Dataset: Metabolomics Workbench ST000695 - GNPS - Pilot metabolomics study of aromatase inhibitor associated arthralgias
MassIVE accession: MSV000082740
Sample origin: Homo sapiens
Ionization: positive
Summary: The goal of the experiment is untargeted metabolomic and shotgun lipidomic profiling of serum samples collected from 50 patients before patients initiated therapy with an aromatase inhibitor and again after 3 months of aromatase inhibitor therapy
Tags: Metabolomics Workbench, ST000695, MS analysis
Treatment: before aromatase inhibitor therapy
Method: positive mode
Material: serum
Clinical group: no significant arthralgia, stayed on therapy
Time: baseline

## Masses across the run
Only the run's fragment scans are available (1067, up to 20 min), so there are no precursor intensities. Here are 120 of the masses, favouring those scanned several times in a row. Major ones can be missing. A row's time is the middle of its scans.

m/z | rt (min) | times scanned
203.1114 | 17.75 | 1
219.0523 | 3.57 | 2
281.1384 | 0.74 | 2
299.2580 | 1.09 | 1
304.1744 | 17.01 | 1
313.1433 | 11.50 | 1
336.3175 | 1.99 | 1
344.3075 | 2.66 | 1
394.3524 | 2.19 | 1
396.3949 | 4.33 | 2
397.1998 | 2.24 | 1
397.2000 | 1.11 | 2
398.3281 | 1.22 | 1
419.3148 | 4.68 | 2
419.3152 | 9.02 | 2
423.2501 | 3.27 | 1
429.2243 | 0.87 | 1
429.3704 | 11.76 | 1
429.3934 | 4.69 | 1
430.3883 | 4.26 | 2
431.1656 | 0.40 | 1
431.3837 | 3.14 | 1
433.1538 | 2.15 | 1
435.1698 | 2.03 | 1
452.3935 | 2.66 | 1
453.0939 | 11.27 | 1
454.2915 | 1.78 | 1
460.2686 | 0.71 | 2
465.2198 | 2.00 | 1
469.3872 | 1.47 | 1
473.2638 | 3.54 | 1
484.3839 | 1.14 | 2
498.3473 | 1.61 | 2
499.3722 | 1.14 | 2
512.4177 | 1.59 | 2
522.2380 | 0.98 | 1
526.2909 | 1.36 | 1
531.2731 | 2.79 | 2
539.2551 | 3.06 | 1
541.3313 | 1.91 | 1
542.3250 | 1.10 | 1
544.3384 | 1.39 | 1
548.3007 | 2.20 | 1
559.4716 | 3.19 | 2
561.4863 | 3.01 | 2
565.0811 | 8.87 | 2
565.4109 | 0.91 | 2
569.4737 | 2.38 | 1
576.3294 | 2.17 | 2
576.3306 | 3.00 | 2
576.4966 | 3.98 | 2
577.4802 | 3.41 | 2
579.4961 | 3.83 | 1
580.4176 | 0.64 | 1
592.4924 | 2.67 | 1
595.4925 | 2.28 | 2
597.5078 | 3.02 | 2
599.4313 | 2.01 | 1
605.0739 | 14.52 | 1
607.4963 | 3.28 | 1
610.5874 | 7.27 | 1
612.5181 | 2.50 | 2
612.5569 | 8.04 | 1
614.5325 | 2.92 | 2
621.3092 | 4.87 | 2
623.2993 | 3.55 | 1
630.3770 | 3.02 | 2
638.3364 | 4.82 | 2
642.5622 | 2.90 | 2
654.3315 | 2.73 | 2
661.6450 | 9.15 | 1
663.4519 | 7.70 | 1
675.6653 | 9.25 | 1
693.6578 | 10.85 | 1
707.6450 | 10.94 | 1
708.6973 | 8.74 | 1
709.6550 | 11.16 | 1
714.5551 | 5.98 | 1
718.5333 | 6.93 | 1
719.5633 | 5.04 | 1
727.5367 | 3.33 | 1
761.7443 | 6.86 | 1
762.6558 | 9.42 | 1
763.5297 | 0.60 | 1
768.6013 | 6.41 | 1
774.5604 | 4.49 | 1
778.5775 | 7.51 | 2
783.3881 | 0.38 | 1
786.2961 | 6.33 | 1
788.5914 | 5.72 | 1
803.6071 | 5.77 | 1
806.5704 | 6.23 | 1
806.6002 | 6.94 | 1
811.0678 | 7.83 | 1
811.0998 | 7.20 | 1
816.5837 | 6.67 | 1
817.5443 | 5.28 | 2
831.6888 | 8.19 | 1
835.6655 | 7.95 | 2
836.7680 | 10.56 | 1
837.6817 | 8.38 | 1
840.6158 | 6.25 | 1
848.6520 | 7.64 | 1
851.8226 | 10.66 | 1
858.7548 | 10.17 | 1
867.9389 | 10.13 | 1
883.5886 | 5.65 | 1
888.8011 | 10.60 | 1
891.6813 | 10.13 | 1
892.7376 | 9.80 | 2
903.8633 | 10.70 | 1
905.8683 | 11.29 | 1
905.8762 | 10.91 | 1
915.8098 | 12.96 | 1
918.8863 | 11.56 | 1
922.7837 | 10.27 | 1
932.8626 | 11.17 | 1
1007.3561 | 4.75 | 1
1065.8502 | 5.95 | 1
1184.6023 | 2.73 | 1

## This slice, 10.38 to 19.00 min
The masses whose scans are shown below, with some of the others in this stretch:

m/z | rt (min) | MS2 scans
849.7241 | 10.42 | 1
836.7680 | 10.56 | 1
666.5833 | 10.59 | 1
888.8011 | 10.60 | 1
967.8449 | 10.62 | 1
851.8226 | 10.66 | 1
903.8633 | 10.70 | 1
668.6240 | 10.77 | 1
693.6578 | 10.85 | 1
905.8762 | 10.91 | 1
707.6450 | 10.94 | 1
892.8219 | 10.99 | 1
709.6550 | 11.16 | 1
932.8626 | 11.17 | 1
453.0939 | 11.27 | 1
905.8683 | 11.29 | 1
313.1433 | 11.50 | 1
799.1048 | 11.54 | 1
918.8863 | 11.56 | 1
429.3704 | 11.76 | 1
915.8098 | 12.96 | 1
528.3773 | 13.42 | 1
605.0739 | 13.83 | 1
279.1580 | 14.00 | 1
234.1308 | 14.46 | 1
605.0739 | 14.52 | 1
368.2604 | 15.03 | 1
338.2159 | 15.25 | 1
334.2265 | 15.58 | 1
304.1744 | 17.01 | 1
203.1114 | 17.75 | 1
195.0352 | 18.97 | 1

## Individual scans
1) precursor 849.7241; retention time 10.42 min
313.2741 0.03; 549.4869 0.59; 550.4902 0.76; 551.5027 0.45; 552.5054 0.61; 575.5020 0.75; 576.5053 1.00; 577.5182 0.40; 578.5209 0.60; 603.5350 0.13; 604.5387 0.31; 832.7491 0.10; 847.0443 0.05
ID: Tentative composition C52H97O8+.

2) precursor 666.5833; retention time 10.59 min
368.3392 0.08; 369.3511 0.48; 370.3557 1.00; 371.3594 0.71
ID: Likely formula C44H72O3 ([M+NH4]+, ion C44H76NO3+). Much of the strong signal is not assigned to this ion.

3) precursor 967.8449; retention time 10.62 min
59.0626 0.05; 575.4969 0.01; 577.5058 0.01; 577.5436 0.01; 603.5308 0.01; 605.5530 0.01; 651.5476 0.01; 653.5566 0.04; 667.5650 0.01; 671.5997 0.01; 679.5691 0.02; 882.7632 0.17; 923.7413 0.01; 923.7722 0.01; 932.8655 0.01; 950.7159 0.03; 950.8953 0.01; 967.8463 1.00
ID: The ion is C61H111N2O6+. Another ion of the same compound would help confirm this. (p = 0.95).
Peak assignments: 967.8463: precursor; 679.5691: C45H75O4+; 671.5997: C44H79O4+

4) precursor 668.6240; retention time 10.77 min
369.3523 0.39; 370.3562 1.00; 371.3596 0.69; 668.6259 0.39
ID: Tentative composition C41H82NO5+. This spectrum alone may not be enough to confirm it.

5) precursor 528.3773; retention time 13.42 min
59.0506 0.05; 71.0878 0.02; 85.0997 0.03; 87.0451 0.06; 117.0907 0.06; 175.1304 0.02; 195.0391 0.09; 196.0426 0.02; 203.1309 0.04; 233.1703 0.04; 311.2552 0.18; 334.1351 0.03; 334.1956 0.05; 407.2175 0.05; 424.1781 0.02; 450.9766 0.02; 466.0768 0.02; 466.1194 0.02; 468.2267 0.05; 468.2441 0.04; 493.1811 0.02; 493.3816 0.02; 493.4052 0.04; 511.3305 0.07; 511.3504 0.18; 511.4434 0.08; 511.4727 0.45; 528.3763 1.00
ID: Precursor loses NH3 to 511.3504. Fragments with one fitting formula: 87.0451 C4H7O2+.

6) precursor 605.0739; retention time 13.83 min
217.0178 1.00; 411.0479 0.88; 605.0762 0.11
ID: Ranked ion formulas (unconfirmed): C26H21O17+ 0.24.

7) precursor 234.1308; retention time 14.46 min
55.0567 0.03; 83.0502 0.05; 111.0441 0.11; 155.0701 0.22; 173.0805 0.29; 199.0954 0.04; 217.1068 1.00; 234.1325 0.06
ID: Unassigned.

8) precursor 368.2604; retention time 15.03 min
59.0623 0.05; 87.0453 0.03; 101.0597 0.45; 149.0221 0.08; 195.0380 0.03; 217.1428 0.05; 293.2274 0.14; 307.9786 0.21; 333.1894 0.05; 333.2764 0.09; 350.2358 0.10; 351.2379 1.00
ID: Precursor loses C2H5NO2 to 293.2274. Ranked ion formulas (unconfirmed): C21H38NO2S+ 0.36.

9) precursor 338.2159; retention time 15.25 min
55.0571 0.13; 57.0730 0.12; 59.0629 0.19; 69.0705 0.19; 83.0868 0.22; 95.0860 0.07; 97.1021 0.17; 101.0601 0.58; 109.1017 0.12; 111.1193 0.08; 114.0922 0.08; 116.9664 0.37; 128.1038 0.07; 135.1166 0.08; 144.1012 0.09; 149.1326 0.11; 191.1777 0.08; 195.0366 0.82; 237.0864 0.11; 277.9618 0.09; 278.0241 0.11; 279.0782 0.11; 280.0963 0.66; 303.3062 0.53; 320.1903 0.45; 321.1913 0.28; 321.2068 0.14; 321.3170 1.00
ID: Precursor loses NH3 to 321.1913. Fragments with one fitting formula: 149.1326 C11H17+, 135.1166 C10H15+, 114.0922 C6H12NO+, 109.1017 C8H13+, 97.1021 C7H13+, 95.0860 C7H11+, 83.0868 C6H11+, 69.0705 C5H9+.

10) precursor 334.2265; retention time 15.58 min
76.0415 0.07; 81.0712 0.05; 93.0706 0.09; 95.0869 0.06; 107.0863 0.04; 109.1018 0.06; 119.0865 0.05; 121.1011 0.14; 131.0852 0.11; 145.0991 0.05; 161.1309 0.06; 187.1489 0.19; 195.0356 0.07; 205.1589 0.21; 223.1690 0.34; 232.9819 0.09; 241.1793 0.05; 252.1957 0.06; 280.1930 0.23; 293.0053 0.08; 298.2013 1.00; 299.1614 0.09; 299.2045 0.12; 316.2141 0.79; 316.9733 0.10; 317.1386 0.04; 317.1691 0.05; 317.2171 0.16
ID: Fragments with one fitting formula: 131.0852 C10H11+, 121.1011 C9H13+, 109.1018 C8H13+, 93.0706 C7H9+.

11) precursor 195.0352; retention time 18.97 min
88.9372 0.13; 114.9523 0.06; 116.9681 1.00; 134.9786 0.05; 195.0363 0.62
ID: Reads as inorganic or metal-containing ion. (p = 0.80)

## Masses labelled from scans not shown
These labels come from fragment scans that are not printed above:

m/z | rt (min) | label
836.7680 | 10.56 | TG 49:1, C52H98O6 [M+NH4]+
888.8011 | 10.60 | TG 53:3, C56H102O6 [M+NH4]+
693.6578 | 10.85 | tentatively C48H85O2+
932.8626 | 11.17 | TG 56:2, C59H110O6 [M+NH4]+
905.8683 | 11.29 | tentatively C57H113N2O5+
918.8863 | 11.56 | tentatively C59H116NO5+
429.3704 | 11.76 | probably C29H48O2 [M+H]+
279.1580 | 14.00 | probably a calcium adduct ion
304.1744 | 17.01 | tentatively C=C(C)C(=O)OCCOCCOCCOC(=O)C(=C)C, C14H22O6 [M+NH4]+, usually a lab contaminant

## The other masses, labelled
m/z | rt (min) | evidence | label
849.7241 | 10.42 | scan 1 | tentatively C52H97O8+
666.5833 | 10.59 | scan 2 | probably C44H72O3 [M+NH4]+ (the spectrum may be mixed)
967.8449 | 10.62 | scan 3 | probably C61H111N2O6+
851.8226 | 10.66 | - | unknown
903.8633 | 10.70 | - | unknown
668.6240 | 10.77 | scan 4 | tentatively C41H82NO5+
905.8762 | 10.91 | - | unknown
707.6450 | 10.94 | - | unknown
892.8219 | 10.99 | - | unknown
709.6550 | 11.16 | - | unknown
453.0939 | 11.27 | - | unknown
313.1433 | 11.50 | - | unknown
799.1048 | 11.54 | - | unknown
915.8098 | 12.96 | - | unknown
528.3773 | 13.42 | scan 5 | unknown
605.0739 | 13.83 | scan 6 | unknown
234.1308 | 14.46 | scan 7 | unknown
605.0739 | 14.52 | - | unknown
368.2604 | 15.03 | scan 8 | unknown
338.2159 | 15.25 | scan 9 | unknown
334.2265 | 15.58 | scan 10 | unknown
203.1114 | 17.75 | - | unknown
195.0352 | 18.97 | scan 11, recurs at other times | probably an inorganic or metal-containing ion (perhaps background, or a peak's tail)